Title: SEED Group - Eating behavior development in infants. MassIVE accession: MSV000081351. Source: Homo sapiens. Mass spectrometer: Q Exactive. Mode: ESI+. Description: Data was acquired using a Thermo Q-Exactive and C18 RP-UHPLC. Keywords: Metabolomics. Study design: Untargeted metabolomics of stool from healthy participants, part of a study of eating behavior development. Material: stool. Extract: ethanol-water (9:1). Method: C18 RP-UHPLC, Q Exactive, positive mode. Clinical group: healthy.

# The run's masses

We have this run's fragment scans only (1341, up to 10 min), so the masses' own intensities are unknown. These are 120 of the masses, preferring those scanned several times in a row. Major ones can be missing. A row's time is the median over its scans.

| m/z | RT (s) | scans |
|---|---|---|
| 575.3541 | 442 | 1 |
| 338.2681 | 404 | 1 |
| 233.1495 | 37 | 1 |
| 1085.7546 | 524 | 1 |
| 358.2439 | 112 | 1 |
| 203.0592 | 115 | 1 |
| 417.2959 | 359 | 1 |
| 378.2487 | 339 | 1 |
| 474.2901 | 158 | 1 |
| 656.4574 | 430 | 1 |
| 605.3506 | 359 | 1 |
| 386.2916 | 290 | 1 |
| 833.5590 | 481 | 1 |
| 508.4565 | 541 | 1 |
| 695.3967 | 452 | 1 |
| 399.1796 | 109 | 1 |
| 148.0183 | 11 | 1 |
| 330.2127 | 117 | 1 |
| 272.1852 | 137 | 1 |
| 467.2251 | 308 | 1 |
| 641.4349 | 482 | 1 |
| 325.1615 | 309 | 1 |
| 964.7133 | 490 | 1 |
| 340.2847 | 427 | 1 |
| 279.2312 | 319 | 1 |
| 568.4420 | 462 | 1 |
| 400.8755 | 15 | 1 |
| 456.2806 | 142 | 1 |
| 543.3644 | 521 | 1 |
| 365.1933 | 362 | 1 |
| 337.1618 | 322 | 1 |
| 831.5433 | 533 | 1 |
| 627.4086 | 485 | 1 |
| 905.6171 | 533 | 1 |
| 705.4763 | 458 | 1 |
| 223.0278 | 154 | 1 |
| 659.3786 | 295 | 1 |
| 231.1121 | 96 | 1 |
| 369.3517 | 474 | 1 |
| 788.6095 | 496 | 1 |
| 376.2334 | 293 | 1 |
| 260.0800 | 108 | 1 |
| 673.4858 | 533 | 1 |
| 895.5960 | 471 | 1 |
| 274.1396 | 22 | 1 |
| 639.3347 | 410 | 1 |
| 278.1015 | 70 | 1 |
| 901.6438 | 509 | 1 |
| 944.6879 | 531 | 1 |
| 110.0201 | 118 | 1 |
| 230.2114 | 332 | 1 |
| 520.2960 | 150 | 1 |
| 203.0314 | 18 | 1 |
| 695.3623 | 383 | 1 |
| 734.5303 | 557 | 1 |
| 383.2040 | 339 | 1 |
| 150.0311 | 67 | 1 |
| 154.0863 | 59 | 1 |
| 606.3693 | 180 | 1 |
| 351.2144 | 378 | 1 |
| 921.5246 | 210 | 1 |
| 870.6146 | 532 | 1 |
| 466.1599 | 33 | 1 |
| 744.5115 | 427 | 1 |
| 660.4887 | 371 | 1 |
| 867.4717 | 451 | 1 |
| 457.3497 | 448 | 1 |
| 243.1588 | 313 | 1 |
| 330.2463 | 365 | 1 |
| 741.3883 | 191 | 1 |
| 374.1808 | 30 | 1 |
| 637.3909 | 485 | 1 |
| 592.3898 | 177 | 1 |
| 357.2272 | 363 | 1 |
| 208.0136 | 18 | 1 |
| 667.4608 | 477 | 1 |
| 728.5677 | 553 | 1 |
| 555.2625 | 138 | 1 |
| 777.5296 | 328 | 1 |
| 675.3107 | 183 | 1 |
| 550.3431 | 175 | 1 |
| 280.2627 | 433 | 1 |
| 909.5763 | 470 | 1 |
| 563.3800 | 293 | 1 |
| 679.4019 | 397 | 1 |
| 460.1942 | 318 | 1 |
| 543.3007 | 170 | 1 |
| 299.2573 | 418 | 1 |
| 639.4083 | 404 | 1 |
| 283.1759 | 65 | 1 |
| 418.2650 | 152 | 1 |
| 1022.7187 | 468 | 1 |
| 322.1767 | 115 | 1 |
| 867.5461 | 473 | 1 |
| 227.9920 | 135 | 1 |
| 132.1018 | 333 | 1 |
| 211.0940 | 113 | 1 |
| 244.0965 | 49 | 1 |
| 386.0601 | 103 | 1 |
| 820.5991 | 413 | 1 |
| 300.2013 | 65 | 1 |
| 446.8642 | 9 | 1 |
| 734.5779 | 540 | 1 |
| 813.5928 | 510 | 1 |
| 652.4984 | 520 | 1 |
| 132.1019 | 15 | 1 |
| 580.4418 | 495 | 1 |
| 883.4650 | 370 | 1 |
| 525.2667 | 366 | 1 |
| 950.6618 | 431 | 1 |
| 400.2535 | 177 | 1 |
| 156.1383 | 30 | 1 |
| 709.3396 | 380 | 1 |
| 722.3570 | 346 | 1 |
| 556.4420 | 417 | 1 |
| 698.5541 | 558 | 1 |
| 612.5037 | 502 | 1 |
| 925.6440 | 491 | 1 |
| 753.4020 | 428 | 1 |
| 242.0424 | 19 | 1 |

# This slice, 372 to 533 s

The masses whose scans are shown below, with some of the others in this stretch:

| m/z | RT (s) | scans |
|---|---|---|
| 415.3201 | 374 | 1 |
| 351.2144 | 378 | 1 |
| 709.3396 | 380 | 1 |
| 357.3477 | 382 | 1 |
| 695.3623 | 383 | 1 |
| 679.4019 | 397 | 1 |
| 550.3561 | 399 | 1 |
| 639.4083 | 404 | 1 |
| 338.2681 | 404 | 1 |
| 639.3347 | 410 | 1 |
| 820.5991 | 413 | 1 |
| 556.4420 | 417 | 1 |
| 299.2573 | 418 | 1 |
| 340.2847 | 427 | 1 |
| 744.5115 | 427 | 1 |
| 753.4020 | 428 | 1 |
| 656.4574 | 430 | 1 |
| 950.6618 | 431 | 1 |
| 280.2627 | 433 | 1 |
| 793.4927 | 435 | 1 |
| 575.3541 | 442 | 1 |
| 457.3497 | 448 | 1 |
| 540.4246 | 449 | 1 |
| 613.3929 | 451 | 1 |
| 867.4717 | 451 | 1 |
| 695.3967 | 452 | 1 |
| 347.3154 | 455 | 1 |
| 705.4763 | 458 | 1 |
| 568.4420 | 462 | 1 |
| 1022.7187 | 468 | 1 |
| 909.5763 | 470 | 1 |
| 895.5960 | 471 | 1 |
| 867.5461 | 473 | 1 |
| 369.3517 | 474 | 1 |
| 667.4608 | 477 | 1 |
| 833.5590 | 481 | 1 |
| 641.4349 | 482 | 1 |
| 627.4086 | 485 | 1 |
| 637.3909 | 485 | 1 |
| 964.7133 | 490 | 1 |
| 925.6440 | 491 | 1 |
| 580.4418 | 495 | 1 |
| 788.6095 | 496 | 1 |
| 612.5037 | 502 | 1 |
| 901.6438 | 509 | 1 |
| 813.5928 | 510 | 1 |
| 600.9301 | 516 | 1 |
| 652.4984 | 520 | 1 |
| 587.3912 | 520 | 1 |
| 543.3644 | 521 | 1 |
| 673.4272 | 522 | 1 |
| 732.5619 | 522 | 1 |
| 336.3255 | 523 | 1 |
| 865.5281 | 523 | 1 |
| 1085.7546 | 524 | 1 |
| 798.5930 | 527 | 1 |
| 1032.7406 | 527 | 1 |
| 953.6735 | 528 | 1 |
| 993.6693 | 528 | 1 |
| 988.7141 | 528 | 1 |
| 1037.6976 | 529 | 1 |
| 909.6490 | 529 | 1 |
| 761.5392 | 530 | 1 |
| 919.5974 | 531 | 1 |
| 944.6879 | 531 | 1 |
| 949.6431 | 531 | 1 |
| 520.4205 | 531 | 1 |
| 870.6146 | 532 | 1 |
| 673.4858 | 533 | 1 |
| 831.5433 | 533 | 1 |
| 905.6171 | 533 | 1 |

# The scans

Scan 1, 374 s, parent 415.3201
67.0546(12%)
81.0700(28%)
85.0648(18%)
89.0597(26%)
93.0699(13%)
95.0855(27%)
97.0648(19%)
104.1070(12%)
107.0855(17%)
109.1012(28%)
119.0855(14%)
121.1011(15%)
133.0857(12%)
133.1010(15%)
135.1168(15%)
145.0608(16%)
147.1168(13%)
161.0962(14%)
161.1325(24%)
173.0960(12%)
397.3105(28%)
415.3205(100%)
Losses from the precursor: H2O to 397.3105. Fragments with one fitting formula: 161.1325 C12H17+, 109.1012 C8H13+, 95.0855 C7H11+, 89.0597 C4H9O2+, 81.0700 C6H9+. Often a marker: 89.0597 (polyethylene glycol unit); isomers are possible. No confident formula. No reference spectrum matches.

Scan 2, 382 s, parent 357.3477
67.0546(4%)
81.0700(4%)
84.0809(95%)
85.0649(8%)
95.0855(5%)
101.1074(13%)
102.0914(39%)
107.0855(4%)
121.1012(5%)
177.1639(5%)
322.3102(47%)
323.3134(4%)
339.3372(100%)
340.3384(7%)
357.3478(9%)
Losses from the precursor: H2O to 339.3372, H2O + NH3 to 322.3102. Assigned product ions: 339.3372 C21H43N2O+, 322.3102 C21H40NO+, 102.0914 C5H12NO+, 101.1074 C5H13N2+, 85.0649 C5H9O+, 84.0809 C5H10N+. [M+H]+ of C21H44N2O2; a weak lead is N-(3-aminopropyl)-12-hydroxyoctadecanamide, CCCCCCC(O)CCCCCCCCCCC(=O)NCCCN or something close to it.

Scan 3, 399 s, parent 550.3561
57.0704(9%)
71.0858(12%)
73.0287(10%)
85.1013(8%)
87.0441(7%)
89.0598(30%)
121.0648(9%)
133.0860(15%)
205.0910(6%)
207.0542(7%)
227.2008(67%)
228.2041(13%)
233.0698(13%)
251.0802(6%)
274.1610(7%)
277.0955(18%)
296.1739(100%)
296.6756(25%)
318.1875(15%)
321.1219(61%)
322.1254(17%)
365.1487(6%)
Fragments with one fitting formula: 121.0648 C8H9O+, 89.0598 C4H9O2+, 73.0287 C3H5O2+, 71.0858 C5H11+, 57.0704 C4H9+. Often a marker: 89.0598 (polyethylene glycol unit); isomers are possible. No confident formula. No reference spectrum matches.

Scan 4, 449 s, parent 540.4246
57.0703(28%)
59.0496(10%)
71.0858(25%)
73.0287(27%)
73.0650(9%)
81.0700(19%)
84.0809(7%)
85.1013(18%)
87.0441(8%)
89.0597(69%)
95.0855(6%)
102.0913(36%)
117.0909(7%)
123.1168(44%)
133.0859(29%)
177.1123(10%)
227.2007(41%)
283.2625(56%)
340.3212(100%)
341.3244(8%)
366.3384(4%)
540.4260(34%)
Tentative composition C31H58NO6+. This scan alone may not settle the call.

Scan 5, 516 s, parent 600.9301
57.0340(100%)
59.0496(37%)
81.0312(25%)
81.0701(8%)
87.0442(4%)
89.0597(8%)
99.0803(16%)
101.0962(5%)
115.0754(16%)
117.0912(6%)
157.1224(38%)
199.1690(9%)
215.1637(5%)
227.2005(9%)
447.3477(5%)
Fragments with one fitting formula: 157.1224 C9H17O2+, 115.0754 C6H11O2+, 89.0597 C4H9O2+, 59.0496 C3H7O+, 57.0340 C3H5O+. No confident formula. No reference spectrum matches.

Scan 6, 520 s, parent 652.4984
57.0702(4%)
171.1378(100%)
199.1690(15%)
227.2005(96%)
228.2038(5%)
[M+NH4]+ of C34H66O10; a weak lead is CCCCCCCCCCCC(=O)OCCOCCOCCOCCOCCOCCOCCOC(=O)CCCCCCC or something close to it.

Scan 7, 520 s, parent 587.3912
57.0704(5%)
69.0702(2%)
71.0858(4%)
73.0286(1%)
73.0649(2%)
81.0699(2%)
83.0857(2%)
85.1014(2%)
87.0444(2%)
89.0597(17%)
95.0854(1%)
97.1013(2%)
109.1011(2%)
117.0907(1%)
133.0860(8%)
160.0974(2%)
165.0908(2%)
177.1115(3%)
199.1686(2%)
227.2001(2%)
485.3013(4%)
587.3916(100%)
Fragments with one fitting formula: 160.0974 C7H14NO3+, 89.0597 C4H9O2+, 85.1014 C6H13+, 71.0858 C5H11+, 57.0704 C4H9+. Often a marker: 89.0597 (polyethylene glycol unit); isomers are possible. Formula candidates: C33H56NaO7+ 0.13; C30H55N2O9+ 0.09. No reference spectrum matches.

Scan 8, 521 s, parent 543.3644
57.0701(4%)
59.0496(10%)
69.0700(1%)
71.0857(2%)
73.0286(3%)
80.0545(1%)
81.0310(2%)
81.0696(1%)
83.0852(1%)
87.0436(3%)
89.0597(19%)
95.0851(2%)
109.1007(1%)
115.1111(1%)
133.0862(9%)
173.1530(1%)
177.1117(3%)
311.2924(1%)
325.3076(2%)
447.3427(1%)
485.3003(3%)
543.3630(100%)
Fragments with one fitting formula: 89.0597 C4H9O2+, 87.0436 C4H7O2+, 73.0286 C3H5O2+, 59.0496 C3H7O+, 57.0701 C4H9+. Often a marker: 89.0597 (polyethylene glycol unit); isomers are possible. Formula candidates: C28H51N2O8+ 0.32. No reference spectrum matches.

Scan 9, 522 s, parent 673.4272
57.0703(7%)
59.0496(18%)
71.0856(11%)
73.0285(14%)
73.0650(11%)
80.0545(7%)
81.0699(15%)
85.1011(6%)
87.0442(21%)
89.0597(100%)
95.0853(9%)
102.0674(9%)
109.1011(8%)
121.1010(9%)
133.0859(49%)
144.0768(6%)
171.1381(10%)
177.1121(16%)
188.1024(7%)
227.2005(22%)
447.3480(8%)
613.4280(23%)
Comes out with scan 6, and the two masses fit one molecule, C34H66O10, as [M+NH4]+ there and [M+K]+ here. The ion is then C34H66KO10+.

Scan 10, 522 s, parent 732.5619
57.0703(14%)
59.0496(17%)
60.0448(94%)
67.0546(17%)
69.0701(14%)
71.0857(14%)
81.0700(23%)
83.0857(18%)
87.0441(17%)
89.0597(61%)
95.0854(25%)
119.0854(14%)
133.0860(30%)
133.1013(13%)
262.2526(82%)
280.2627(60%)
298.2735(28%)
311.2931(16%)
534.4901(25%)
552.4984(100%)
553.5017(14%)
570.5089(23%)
Losses from the precursor: C6H10O5 to 570.5089, C6H12O6 to 552.4984. Peaks explained: 552.4984 C34H66NO4+, 60.0448 C2H6NO+. Likely formula C40H77NO10 ([M+H]+, ion C40H78NO10+).

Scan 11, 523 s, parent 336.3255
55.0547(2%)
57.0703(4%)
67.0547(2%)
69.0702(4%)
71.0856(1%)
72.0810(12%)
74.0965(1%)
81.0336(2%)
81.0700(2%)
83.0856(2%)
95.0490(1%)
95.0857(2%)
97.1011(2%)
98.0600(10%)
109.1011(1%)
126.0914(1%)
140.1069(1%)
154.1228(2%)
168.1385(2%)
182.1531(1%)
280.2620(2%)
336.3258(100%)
Losses from the precursor: C4H8 to 280.2620. Likely formula C22H41NO ([M+H]+, ion C22H42NO+).

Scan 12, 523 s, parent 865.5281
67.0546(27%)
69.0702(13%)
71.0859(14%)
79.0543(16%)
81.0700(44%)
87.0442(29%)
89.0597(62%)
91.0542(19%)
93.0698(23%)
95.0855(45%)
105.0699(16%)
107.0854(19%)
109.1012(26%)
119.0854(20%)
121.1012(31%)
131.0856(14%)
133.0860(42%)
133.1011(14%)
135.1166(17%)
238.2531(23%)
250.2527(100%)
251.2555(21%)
Fragments with one fitting formula: 121.1012 C9H13+, 95.0855 C7H11+, 89.0597 C4H9O2+, 87.0442 C4H7O2+, 81.0700 C6H9+. Often a marker: 89.0597 (polyethylene glycol unit); isomers are possible. No confident formula. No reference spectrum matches.

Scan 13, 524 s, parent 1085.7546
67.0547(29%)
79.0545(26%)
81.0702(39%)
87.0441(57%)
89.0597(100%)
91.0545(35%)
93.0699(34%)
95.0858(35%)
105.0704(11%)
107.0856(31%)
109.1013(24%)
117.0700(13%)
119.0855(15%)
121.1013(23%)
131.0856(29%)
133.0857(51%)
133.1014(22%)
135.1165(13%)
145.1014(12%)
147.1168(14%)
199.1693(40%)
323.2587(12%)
[M+Na]+ of C54H110O19; a weak lead is CCCCCCCCCCCCCCCCCCOCCOCCOCCOCCOCCOCCOCCOCCOCCOCCOCCOCCOCCOCCOCCOCCOCCOCCO or something close to it. This ion alone may not settle the call.

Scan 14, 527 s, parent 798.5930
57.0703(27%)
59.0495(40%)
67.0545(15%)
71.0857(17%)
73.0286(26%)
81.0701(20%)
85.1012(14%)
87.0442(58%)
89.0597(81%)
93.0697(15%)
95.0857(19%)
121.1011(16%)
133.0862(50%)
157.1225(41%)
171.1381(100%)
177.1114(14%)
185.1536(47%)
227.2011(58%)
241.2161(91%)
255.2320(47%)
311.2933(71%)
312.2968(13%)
Tentative composition C41H84NO13+. This ion alone may not settle the call.

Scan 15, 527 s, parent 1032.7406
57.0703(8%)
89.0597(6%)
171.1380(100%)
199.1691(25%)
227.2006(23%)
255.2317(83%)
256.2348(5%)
Fragments with one fitting formula: 89.0597 C4H9O2+, 57.0703 C4H9+. No confident formula. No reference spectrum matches.

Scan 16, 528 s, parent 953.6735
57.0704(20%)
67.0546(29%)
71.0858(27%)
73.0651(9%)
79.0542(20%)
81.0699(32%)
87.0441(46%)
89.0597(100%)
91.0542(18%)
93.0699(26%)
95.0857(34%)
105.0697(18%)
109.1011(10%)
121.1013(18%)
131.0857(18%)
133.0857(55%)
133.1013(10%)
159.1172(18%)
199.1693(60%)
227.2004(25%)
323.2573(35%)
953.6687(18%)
Likely formula C48H98O16 ([M+Na]+, ion C48H98NaO16+). This ion alone may not settle the call.

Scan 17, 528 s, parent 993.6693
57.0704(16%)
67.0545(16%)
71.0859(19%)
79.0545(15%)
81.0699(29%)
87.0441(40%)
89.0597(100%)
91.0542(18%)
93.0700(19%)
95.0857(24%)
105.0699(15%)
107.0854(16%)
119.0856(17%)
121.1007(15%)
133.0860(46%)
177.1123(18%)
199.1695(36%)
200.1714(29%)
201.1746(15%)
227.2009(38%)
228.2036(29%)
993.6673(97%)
Likely formula C50H98O17 ([M+Na]+, ion C50H98NaO17+). This ion alone may not settle the call.

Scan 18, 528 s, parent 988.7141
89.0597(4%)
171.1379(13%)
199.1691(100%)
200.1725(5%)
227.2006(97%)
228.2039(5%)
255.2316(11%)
Comes out with scan 17, and the two masses fit one molecule, C50H98O17, as [M+Na]+ there and [M+NH4]+ here. That would make the ion C50H102NO17+.
Possible structures for C50H98O17 [M+NH4]+ (probability):
  CCCCCCCCCCCC(=O)OCCOCCOCCOCCOCCOCCOCCOCCOCCOCCOCCOCCOCCOCCOC(=O)CCCCCCCCC (in silico) 16%
  none of these 84%

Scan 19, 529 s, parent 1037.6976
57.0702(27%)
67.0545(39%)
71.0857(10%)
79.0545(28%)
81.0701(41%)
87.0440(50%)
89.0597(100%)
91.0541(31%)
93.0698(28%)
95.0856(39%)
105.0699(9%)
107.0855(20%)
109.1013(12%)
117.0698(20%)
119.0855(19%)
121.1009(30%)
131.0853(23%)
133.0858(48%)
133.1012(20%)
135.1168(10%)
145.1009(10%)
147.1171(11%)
Fragments with one fitting formula: 95.0856 C7H11+, 89.0597 C4H9O2+, 87.0440 C4H7O2+, 81.0701 C6H9+, 67.0545 C5H7+. Often a marker: 89.0597 (polyethylene glycol unit); isomers are possible. No confident formula. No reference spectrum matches.

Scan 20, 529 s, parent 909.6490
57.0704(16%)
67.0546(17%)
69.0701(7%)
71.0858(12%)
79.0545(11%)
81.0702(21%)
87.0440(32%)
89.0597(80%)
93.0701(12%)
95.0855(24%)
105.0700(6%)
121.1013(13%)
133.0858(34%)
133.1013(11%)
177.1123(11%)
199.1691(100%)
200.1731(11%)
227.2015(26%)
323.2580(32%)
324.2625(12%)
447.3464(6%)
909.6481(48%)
Likely formula C46H94O15 ([M+Na]+, ion C46H94NaO15+). This ion alone may not settle the call.

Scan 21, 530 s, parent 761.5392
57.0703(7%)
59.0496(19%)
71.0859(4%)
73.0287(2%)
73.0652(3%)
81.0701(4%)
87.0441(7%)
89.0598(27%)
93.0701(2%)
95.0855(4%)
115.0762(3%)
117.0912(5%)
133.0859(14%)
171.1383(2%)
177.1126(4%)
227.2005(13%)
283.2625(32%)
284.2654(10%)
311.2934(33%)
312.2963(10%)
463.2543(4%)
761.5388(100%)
Fragments with one fitting formula: 117.0912 C6H13O2+, 89.0598 C4H9O2+, 87.0441 C4H7O2+, 59.0496 C3H7O+, 57.0703 C4H9+. Often a marker: 89.0598 (polyethylene glycol unit); isomers are possible. No confident formula. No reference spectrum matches.

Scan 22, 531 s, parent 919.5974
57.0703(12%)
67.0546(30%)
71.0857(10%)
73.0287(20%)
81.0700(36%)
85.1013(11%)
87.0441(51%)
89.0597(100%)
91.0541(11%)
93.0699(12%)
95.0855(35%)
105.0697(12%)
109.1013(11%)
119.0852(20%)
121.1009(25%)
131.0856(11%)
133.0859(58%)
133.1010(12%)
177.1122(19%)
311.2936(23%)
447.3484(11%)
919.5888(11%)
Fragments with one fitting formula: 95.0855 C7H11+, 89.0597 C4H9O2+, 87.0441 C4H7O2+, 81.0700 C6H9+, 67.0546 C5H7+. Often a marker: 89.0597 (polyethylene glycol unit); isomers are possible. No confident formula. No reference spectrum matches.

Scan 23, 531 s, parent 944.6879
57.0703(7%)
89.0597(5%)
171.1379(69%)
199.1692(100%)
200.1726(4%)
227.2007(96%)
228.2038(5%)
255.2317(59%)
Fragment formulas: 227.2007 C14H27O2+, 199.1692 C12H23O2+. Likely formula C48H94O16 ([M+NH4]+, ion C48H98NO16+). Class: Glycerolipids.
Possible structures for C48H94O16 [M+NH4]+ (probability):
  CCCCCCCCCCCCCC(=O)OCCOCCOCCOCCOCCOCCOCCOCCOCCOCCOCCOCCOCCOC(=O)CCCCCCC (in silico) 11%
  CCCCCCCCCCCC(=O)OCCOCCOCCOCCOCCOCCOCCOCCOCCOCCOCCOCCOCCOC(=O)CCCCCCCCC (in silico) 10%
  none of these 79%

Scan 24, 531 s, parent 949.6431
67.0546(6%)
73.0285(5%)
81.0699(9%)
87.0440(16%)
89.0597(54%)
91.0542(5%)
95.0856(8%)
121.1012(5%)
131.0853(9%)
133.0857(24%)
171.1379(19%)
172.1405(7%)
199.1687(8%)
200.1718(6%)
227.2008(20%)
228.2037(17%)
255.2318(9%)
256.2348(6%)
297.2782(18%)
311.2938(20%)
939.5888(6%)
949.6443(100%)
Appears at about the same time as scan 23, and together they fit one molecule, C48H94O16, as [M+NH4]+ there and [M+Na]+ here. The ion is then C48H94NaO16+.

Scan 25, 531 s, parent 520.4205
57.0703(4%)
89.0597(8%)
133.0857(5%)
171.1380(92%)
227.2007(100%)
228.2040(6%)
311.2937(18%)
[M+NH4]+ of C28H54O7; a weak lead is CCCCCCCCCCCC(=O)OCCOCCOCCOCCOC(=O)CCCCCCC or something close to it.
Possible structures for C28H54O7 [M+NH4]+ (probability):
  CCCCCCCCCCCC(=O)OCCOCCOCCOCCOC(=O)CCCCCCC 35%
  CCCCCCCCCCCC(=O)OCCOCCOCCOCCOC(=O)C(CC)CCCC 24%
  none of these 41%

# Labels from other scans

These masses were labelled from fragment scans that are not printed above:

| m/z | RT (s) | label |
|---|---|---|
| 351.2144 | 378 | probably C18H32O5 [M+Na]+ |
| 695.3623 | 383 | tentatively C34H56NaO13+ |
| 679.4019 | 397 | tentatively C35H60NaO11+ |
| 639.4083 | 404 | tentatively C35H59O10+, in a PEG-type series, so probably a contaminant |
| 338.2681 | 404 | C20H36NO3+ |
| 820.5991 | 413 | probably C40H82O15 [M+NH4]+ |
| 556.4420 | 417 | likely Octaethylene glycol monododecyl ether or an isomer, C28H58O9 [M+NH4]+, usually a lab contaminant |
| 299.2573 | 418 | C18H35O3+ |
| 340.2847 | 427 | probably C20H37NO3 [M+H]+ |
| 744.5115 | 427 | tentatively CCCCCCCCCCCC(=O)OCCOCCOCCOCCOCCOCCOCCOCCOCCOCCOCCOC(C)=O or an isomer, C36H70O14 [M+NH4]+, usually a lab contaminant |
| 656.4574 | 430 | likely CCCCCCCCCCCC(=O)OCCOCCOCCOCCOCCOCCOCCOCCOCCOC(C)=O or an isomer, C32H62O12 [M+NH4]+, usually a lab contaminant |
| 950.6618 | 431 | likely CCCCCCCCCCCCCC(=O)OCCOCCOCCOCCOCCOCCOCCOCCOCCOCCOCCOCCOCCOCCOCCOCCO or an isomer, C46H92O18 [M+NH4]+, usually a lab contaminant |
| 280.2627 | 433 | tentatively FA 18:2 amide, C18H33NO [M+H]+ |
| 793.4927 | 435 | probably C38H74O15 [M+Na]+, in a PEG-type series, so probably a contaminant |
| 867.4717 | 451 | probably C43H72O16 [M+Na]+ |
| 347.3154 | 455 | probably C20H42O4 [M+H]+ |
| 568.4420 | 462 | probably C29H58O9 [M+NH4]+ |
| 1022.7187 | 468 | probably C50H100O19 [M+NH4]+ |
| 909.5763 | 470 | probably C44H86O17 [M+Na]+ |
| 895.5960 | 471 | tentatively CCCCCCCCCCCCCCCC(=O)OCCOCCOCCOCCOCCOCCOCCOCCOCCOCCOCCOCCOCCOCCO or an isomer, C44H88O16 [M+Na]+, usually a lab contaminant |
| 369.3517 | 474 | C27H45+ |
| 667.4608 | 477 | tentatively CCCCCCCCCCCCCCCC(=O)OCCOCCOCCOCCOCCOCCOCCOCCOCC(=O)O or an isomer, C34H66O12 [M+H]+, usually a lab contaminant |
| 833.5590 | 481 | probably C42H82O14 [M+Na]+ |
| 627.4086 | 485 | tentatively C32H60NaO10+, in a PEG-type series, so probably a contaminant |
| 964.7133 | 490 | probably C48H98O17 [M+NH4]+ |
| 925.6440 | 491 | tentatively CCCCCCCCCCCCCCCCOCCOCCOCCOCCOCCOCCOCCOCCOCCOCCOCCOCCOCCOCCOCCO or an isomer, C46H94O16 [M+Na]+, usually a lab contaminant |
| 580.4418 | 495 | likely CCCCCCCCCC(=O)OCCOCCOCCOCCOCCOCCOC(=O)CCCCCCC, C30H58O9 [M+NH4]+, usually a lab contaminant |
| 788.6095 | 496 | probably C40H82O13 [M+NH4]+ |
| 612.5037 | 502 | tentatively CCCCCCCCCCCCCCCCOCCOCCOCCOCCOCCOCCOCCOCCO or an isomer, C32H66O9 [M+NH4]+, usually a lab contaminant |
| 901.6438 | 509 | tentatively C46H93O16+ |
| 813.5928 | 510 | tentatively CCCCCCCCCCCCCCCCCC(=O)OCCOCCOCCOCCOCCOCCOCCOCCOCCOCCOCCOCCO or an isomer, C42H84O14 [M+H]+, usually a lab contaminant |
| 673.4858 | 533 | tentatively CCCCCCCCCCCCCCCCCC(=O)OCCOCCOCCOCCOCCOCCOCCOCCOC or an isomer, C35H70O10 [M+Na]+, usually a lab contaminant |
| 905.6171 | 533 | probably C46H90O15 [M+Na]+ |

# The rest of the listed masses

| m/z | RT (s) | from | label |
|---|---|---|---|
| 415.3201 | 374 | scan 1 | unlabelled |
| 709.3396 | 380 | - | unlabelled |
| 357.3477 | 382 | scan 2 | tentatively N-(3-aminopropyl)-12-hydroxyoctadecanamide or an isomer, C21H44N2O2 [M+H]+ |
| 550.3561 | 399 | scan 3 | unlabelled |
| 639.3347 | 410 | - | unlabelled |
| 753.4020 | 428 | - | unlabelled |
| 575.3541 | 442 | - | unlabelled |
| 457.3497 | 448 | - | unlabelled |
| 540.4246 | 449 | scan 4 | tentatively C31H58NO6+ |
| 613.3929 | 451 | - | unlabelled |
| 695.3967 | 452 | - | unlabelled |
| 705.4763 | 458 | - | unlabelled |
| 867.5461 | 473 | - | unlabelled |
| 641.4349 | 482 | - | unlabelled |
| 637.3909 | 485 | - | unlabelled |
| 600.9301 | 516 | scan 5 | unlabelled |
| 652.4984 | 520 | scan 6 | tentatively CCCCCCCCCCCC(=O)OCCOCCOCCOCCOCCOCCOCCOC(=O)CCCCCCC or an isomer, C34H66O10 [M+NH4]+, usually a lab contaminant |
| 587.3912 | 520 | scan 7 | unlabelled |
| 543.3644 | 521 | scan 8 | unlabelled |
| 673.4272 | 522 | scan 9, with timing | probably [M+K]+ of the molecule that gives 652.4984 (C34H66O10), usually a lab contaminant |
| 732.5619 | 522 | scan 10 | probably C40H77NO10 [M+H]+ |
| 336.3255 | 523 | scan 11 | probably C22H41NO [M+H]+ |
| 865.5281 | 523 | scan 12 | unlabelled |
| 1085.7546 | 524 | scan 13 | tentatively CCCCCCCCCCCCCCCCCCOCCOCCOCCOCCOCCOCCOCCOCCOCCOCCOCCOCCOCCOCCOCCOCCOCCOCCO or an isomer, C54H110O19 [M+Na]+, usually a lab contaminant |
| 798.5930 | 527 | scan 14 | tentatively C41H84NO13+ |
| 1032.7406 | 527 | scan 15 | unlabelled |
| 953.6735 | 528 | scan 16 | probably C48H98O16 [M+Na]+ |
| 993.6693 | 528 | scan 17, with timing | probably [M+Na]+ of the molecule that gives 988.7141 (C50H98O17) |
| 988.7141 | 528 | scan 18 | probably C50H98O17 [M+NH4]+ |
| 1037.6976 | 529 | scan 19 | unlabelled |
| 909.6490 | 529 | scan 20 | probably C46H94O15 [M+Na]+ |
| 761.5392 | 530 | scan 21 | unlabelled |
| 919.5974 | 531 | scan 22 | unlabelled |
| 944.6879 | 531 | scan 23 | probably C48H94O16 [M+NH4]+ |
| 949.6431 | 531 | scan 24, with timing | probably [M+Na]+ of the molecule that gives 944.6879 (C48H94O16) |
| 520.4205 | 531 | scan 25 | tentatively CCCCCCCCCCCC(=O)OCCOCCOCCOCCOC(=O)CCCCCCC or an isomer, C28H54O7 [M+NH4]+, usually a lab contaminant |
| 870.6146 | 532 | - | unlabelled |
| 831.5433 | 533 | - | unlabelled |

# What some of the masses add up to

- At 520 s, 2 masses probably come from one molecule, tentatively CCCCCCCCCCCC(=O)OCCOCCOCCOCCOCCOCCOCCOC(=O)CCCCCCC or an isomer (C34H66O10), usually a lab contaminant: 652.4984 [M+NH4]+ and 673.4272 [M+K]+.
- At 528 s, 2 masses probably come from one molecule, C50H98O17: 988.7141 [M+NH4]+ and 993.6693 [M+Na]+.
- At 531 s, 2 masses probably come from one molecule, C48H94O16: 944.6879 [M+NH4]+ and 949.6431 [M+Na]+.